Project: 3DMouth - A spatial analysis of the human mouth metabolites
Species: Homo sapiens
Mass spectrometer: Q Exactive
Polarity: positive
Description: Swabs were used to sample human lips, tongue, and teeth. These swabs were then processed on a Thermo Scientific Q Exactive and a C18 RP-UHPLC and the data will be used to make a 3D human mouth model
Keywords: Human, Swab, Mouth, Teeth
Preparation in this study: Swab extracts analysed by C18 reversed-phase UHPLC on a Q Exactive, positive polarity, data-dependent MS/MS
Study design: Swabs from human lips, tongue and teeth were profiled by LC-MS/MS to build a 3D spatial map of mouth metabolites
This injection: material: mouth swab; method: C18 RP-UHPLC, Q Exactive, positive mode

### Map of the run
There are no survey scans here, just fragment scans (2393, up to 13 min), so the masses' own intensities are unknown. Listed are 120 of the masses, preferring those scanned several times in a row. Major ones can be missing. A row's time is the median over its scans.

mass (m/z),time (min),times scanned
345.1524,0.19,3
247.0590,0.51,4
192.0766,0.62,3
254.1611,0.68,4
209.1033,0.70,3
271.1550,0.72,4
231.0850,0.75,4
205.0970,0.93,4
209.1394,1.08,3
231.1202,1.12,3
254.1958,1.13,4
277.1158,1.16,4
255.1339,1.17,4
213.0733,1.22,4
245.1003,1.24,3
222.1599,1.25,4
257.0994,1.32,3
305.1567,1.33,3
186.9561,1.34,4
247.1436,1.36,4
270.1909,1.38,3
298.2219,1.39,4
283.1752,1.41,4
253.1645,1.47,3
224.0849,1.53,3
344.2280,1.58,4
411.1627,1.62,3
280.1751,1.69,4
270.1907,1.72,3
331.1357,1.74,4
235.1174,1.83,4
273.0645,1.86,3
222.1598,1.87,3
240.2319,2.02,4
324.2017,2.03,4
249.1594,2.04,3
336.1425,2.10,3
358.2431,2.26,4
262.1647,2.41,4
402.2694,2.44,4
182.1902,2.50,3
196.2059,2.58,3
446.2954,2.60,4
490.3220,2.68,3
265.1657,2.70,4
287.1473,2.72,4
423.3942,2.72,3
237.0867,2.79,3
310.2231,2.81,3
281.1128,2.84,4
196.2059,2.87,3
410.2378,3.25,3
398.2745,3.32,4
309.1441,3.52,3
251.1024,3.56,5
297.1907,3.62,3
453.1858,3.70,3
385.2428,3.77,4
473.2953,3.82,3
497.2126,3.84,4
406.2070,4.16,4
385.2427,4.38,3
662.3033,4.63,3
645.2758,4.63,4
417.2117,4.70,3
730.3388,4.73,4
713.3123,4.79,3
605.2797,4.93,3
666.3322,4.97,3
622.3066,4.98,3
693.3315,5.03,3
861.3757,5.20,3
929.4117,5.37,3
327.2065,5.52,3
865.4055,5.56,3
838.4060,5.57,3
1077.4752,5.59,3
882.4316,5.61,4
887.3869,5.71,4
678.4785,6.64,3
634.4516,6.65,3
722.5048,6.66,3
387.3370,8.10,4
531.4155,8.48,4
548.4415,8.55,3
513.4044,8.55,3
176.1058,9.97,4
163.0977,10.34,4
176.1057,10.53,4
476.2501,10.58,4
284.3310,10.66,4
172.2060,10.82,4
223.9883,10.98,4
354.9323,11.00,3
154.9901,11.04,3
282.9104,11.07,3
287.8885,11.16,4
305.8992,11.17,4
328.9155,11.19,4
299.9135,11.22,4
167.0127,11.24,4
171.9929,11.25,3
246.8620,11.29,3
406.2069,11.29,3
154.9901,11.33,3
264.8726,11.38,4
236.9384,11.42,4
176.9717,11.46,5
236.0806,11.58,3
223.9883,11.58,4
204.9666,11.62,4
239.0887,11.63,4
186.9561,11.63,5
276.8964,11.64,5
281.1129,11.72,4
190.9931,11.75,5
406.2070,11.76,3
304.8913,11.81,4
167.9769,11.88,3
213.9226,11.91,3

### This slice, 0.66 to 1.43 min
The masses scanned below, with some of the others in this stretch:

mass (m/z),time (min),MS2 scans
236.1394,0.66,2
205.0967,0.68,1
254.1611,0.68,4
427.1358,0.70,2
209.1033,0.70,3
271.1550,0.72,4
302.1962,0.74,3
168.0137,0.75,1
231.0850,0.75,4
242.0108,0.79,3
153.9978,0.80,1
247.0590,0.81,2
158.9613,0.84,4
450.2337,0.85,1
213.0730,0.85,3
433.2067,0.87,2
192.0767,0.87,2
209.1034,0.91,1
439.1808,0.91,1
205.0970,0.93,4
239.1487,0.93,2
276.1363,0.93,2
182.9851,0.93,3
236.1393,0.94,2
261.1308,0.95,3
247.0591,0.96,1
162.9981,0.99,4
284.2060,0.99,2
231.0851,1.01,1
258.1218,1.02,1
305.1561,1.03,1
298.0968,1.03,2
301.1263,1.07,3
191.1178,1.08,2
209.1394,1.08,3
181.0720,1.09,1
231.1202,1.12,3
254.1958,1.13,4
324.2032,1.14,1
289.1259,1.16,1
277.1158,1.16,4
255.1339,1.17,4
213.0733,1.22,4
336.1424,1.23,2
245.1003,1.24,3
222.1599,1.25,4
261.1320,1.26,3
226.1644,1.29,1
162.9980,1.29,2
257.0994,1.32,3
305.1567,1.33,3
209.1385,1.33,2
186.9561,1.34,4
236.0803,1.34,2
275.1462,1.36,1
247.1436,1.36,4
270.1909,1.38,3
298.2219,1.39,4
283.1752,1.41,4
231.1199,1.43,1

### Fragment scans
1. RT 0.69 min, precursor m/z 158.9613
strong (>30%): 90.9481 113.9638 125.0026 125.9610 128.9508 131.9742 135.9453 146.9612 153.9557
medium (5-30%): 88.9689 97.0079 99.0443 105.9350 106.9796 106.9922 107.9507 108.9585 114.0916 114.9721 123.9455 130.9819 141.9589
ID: Likely inorganic or metal-containing ion.

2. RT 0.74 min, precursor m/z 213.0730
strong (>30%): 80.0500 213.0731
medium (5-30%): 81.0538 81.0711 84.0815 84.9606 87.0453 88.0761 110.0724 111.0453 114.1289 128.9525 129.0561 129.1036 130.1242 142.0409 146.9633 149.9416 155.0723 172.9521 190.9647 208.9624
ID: Fragments with one fitting formula: 87.0453 C4H7O2+, 81.0711 C6H9+.

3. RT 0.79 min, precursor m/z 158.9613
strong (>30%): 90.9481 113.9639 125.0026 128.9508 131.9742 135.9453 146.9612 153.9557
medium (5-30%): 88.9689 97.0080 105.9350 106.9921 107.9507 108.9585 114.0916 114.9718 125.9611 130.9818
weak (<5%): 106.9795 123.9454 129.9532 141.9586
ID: Likely salt cluster ion.

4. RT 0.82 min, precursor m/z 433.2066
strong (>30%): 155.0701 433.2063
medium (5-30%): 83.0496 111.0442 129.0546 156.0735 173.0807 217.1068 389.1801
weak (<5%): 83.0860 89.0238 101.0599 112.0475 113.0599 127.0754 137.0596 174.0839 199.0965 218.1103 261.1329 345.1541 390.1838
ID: Tentatively 1,4,7,14,17,20-hexaoxacyclohexacosane-8,13,21,26-tetrone, O=C1CCCCC(=O)OCCOCCOC(=O)CCCCC(=O)OCCOCCO1 (C20H32O10, [M+H]+). Class: Carboxylic acids and derivatives.
Annotated peaks:
- m/z 433.2063 C20H33O10+ (precursor)
- m/z 389.1801 C18H29O9+ (loss of C2H4O)
- m/z 217.1068 C10H17O5+
- m/z 129.0546 C6H9O3+
- m/z 127.0754 C7H11O2+
- m/z 111.0442 C6H7O2+
- m/z 83.0496 C5H7O+
Possible structures for C20H32O10 [M+H]+ (probability):
- 1,4,7,14,17,20-hexaoxacyclohexacosane-8,13,21,26-tetrone, O=C1CCCCC(=O)OCCOCCOC(=O)CCCCC(=O)OCCOCCO1, p=67%
- not listed, p=33%

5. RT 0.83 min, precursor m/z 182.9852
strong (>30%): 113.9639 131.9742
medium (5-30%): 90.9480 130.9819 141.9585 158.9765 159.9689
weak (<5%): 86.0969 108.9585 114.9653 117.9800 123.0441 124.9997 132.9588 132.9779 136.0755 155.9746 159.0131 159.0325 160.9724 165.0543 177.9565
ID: Likely inorganic or metal-containing ion.

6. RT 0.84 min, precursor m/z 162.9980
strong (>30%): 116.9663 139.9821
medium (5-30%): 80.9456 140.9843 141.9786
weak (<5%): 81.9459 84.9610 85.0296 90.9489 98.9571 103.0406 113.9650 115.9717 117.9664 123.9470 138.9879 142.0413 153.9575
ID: Likely inorganic or metal-containing ion.

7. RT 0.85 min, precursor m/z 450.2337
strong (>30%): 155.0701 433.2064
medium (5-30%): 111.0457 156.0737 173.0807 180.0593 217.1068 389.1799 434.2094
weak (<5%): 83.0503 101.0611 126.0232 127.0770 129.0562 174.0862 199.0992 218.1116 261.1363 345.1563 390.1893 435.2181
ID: [M+NH4]+ of C20H32O10, probably 1,4,7,14,17,20-hexaoxacyclohexacosane-8,13,21,26-tetrone, O=C1CCCCC(=O)OCCOCCOC(=O)CCCCC(=O)OCCOCCO1. Class: Carboxylic acids and derivatives.
Annotated peaks:
- m/z 433.2064 C20H33O10+ (loss of NH3)
- m/z 389.1799 C18H29O9+ (loss of C2H7NO)
- m/z 217.1068 C10H17O5+
- m/z 129.0562 C6H9O3+
- m/z 111.0457 C6H7O2+
- m/z 83.0503 C5H7O+
Possible structures for C20H32O10 [M+NH4]+ (probability):
- 1,4,7,14,17,20-hexaoxacyclohexacosane-8,13,21,26-tetrone, O=C1CCCCC(=O)OCCOCCOC(=O)CCCCC(=O)OCCOCCO1, p=74%
- not listed, p=26%

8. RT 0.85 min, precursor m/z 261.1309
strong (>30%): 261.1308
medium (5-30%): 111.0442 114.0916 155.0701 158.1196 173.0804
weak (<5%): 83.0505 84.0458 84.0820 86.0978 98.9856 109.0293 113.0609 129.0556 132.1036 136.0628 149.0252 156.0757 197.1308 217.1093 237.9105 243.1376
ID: Fragments with one fitting formula: 83.0505 C5H7O+.

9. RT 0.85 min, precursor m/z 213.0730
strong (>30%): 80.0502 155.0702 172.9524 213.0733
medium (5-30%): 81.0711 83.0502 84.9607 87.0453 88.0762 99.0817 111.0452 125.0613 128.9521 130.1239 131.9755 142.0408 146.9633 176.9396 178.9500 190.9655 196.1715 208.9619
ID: Best ion formula, uncertain: C8H14NaO5+. This spectrum alone may not be enough to confirm it.

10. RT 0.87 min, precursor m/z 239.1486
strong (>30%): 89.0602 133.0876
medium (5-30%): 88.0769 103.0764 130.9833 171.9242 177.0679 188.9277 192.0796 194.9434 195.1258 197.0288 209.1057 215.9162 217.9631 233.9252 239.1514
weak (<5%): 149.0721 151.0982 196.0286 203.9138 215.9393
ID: Likely formula C10H22O6 ([M+H]+, ion C10H23O6+).
Annotated peaks:
- m/z 239.1514 C10H23O6+ (precursor)
- m/z 103.0764 C5H11O2+
- m/z 89.0602 C4H9O2+
Possible structures for C10H22O6 [M+H]+ (probability):
- pentaethylene glycol, OCCOCCOCCOCCOCCO, p=43%
- not listed, p=57%

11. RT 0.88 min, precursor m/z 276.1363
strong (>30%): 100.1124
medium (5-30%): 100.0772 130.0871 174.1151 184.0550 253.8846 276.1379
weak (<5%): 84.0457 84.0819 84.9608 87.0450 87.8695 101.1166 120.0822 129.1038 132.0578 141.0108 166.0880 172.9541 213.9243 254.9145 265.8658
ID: Ranked ion formulas (unconfirmed): C12H23NO4P+, score 0.27; C11H22N3O3S+, score 0.09. Fragments with one fitting formula: 100.1124 C6H14N+, 100.0772 C5H10NO+.

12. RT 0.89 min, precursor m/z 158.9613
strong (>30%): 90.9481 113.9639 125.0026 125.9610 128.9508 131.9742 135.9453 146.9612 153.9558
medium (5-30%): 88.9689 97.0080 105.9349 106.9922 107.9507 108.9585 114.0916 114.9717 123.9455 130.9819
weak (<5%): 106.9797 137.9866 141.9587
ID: Likely salt cluster ion.

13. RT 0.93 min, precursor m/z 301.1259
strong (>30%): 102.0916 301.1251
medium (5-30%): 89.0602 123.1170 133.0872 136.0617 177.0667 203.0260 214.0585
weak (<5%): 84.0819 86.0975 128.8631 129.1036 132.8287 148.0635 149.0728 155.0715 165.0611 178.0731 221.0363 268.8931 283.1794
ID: Likely formula C13H18N4O3 ([M+Na]+, ion C13H18N4NaO3+). Another ion of the same compound would help confirm this.
Annotated peaks:
- m/z 301.1251 C13H18N4NaO3+ (precursor)
- m/z 214.0585 C9H9N3NaO2+ (loss of C4H9NO)
- m/z 123.1170 C9H15+
- m/z 102.0916 C5H12NO+
- m/z 86.0975 C5H12N+
- m/z 84.0819 C5H10N+

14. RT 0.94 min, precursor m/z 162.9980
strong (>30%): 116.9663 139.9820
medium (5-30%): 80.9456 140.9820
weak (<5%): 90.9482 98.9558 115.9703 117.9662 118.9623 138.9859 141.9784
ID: Likely inorganic or metal-containing ion.

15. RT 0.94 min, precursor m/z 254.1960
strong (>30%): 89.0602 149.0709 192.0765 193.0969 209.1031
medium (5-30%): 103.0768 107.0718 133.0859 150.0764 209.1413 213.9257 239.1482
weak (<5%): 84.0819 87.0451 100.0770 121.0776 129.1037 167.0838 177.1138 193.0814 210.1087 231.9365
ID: Best ion formula, uncertain: C11H28NO5+. A better scan would help confirm this. Much of the strong signal is not assigned to this ion.

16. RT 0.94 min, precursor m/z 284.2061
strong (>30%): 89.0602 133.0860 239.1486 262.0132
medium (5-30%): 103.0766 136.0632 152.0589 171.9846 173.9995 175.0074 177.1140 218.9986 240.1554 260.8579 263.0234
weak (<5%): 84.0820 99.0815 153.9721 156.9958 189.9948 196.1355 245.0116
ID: Likely formula C12H26O6 ([M+NH4]+, ion C12H30NO6+). Class: Organooxygen compounds. A better scan would help confirm this.
Annotated peaks:
- m/z 239.1486 C10H23O6+ (loss of C2H7N)
- m/z 103.0766 C5H11O2+
- m/z 99.0815 C6H11O+
- m/z 89.0602 C4H9O2+
Possible structures for C12H26O6 [M+NH4]+ (probability):
- 3,6,9,12,15-Pentaoxaheptadecan-1-ol, CCOCCOCCOCCOCCOCCO, p=49%
- not listed, p=51%

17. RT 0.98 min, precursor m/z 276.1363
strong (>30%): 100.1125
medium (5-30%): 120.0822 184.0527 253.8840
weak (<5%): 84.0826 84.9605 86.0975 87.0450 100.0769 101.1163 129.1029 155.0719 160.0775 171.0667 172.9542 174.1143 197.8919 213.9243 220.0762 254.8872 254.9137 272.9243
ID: Best ion formula, uncertain: C14H18N3O3+. This spectrum alone may not be enough to confirm it.
Annotated peaks:
- m/z 120.0822 C8H10N+
- m/z 100.1125 C6H14N+
- m/z 100.0769 C5H10NO+

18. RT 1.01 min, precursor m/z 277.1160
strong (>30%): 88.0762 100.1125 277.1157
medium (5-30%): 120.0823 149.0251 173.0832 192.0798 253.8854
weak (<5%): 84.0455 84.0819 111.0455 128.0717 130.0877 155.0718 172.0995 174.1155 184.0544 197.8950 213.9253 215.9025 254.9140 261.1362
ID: Likely formula C12H18N2O4 ([M+Na]+, ion C12H18N2NaO4+). Class: Benzene and substituted derivatives. Another ion of the same compound would help confirm this.
Annotated peaks:
- m/z 277.1157 C12H18N2NaO4+ (precursor)
- m/z 149.0251 C8H5O3+
- m/z 130.0877 C6H12NO2+
- m/z 128.0717 C6H10NO2+
- m/z 120.0823 C8H10N+
- m/z 111.0455 C6H7O2+
- m/z 100.1125 C6H14N+
- m/z 88.0762 C4H10NO+
- m/z 84.0819 C5H10N+
- m/z 84.0455 C4H6NO+

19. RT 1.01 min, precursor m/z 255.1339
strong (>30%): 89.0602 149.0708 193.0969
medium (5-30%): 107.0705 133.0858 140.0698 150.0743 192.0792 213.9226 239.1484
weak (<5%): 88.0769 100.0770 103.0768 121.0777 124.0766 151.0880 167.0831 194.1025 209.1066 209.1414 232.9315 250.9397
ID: Appears at about the same time as scan 18, and together they fit one molecule, C12H18N2O4, as [M+Na]+ there and [M+H]+ here. The ion is then C12H19N2O4+.
Annotated peaks:
- m/z 193.0969 C10H13N2O2+ (loss of C2H6O2)
- m/z 149.0708 C8H9N2O+
- m/z 140.0698 C7H10NO2+
- m/z 107.0705 C4H11O3+
- m/z 100.0770 C5H10NO+
- m/z 89.0602 C4H9O2+
Possible structures for C12H18N2O4 [M+H]+ (probability):
- Cc1ccc(NC(=O)OCCOCCO)cc1N, p=18%
- Cc1ccc(N)cc1NC(=O)OCCOCCO, p=13%
- not listed, p=69%

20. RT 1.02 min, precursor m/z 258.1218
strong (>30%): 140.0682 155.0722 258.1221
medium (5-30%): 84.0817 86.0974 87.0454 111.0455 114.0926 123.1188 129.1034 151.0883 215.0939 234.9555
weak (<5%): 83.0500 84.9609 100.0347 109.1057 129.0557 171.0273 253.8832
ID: Likely formula C12H17N3O2 ([M+Na]+, ion C12H17N3NaO2+). Another ion of the same compound would help confirm this.
Annotated peaks:
- m/z 258.1221 C12H17N3NaO2+ (precursor)
- m/z 151.0883 C8H11N2O+
- m/z 140.0682 C5H11NNaO2+
- m/z 129.1034 C6H13N2O+
- m/z 114.0926 C6H12NO+
- m/z 111.0455 C6H7O2+
- m/z 87.0454 C4H7O2+
- m/z 86.0974 C5H12N+
- m/z 84.0817 C5H10N+
- m/z 83.0500 C5H7O+

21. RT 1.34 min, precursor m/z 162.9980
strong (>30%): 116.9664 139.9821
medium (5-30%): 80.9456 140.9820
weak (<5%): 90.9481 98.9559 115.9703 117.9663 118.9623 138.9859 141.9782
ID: Likely inorganic or metal-containing ion.

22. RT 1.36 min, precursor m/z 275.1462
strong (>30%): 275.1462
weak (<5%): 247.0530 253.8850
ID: Best ion formula, uncertain: C11H24NaO6+. Another ion of the same compound would help confirm this.

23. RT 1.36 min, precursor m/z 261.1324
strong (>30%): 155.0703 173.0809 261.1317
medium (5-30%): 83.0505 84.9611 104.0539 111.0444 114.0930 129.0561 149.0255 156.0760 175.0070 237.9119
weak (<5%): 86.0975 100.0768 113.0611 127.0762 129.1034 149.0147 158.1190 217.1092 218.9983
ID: Reads as magnesium adduct ion (MgC12H19N3O2+).

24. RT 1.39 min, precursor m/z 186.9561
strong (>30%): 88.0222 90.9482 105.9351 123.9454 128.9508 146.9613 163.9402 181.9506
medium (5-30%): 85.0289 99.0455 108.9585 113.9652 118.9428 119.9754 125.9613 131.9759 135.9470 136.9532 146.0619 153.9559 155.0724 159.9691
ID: Likely inorganic or metal-containing ion.

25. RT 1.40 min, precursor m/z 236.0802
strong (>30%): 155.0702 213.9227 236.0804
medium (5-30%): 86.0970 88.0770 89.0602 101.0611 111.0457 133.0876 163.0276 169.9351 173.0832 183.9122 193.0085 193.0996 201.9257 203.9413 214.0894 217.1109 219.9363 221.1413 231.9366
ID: Fragments with one fitting formula: 111.0457 C6H7O2+, 101.0611 C5H9O2+, 89.0602 C4H9O2+, 88.0770 C4H10NO+, 86.0970 C5H12N+.

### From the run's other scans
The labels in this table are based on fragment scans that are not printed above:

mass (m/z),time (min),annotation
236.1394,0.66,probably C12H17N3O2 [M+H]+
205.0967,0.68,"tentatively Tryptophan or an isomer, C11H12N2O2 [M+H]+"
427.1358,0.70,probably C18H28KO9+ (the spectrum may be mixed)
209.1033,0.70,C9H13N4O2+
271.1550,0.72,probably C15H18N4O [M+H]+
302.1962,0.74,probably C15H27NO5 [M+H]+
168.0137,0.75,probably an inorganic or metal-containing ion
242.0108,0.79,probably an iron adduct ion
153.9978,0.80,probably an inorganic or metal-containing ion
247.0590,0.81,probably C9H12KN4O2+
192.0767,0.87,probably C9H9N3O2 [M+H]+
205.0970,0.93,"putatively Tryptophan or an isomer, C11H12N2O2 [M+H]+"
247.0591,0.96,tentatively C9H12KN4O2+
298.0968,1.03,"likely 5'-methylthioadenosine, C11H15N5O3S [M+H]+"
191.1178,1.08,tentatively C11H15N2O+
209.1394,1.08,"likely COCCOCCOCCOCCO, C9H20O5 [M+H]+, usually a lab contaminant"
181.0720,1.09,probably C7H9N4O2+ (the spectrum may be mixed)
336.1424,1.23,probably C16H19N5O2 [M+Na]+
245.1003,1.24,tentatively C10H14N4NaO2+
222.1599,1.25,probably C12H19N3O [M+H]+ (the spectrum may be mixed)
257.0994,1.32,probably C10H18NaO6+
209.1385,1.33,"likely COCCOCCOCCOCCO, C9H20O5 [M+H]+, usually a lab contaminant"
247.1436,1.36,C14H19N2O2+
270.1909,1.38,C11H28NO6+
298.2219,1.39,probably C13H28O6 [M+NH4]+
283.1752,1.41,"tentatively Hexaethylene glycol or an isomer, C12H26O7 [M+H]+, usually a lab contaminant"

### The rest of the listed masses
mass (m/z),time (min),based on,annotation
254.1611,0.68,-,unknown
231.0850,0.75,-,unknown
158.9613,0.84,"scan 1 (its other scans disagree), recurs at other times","probably an inorganic or metal-containing ion (perhaps background, or a peak's tail)"
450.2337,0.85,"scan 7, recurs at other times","likely 1,4,7,14,17,20-hexaoxacyclohexacosane-8,13,21,26-tetrone, C20H32O10 [M+NH4]+, usually a lab contaminant (perhaps background, or a peak's tail)"
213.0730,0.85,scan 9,tentatively C8H14NaO5+
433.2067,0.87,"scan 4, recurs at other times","tentatively 1,4,7,14,17,20-hexaoxacyclohexacosane-8,13,21,26-tetrone, C20H32O10 [M+H]+, usually a lab contaminant (perhaps background, or a peak's tail)"
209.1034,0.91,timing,probably [M+NH4]+ of the molecule that gives 192.0767 (C9H9N3O2)
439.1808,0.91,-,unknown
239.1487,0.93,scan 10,probably C10H22O6 [M+H]+
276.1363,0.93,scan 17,tentatively C14H18N3O3+
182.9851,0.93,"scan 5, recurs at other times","probably an inorganic or metal-containing ion (perhaps background, or a peak's tail)"
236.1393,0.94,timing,probably [M+H]+ of the molecule that gives 258.1218 (C12H17N3O2)
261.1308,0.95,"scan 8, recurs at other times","unknown (perhaps background, or a peak's tail)"
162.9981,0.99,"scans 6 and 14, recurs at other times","probably an inorganic or metal-containing ion (perhaps background, or a peak's tail)"
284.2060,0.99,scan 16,probably C12H26O6 [M+NH4]+
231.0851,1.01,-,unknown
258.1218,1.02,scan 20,probably C12H17N3O2 [M+Na]+
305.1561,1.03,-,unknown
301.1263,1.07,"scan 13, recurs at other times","probably C13H18N4O3 [M+Na]+ (perhaps background, or a peak's tail)"
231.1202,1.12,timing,"probably [M+Na]+ of the molecule that gives 209.1394 (likely COCCOCCOCCOCCO), usually a lab contaminant"
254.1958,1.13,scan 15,tentatively C11H28NO5+ (the spectrum may be mixed)
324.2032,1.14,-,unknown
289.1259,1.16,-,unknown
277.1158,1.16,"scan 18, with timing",probably [M+Na]+ of the molecule that gives 255.1339 (C12H18N2O4)
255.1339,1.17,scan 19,probably C12H18N2O4 [M+H]+
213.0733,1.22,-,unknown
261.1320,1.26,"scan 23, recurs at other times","probably a magnesium adduct ion (perhaps background, or a peak's tail)"
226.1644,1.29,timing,"probably [M+NH4]+ of the molecule that gives 209.1385 (likely COCCOCCOCCOCCO), usually a lab contaminant"
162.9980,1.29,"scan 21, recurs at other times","probably an inorganic or metal-containing ion (perhaps background, or a peak's tail)"
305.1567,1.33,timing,"probably [M+Na]+ of the molecule that gives 283.1752 (tentatively Hexaethylene glycol or an isomer), usually a lab contaminant"
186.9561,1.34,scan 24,probably an inorganic or metal-containing ion
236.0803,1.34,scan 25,unknown
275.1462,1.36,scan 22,tentatively C11H24NaO6+
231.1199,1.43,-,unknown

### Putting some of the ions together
- At 0.87 min, 2 masses probably come from one molecule, C9H9N3O2: 192.0767 [M+H]+ and 209.1034 [M+NH4]+.
- At 1.02 min, 2 masses probably come from one molecule, C12H17N3O2: 258.1218 [M+Na]+ and 236.1393 [M+H]+.
- At 1.08 min, 2 masses probably come from one molecule, likely COCCOCCOCCOCCO (C9H20O5), usually a lab contaminant: 209.1394 [M+H]+ and 231.1202 [M+Na]+.
- At 1.17 min, 2 masses probably come from one molecule, C12H18N2O4: 255.1339 [M+H]+ and 277.1158 [M+Na]+.
- At 1.33 min, 2 masses probably come from one molecule, likely COCCOCCOCCOCCO (C9H20O5), usually a lab contaminant: 209.1385 [M+H]+ and 226.1644 [M+NH4]+.
- At 1.41 min, 2 masses probably come from one molecule, tentatively Hexaethylene glycol or an isomer (C12H26O7), usually a lab contaminant: 283.1752 [M+H]+ and 305.1567 [M+Na]+.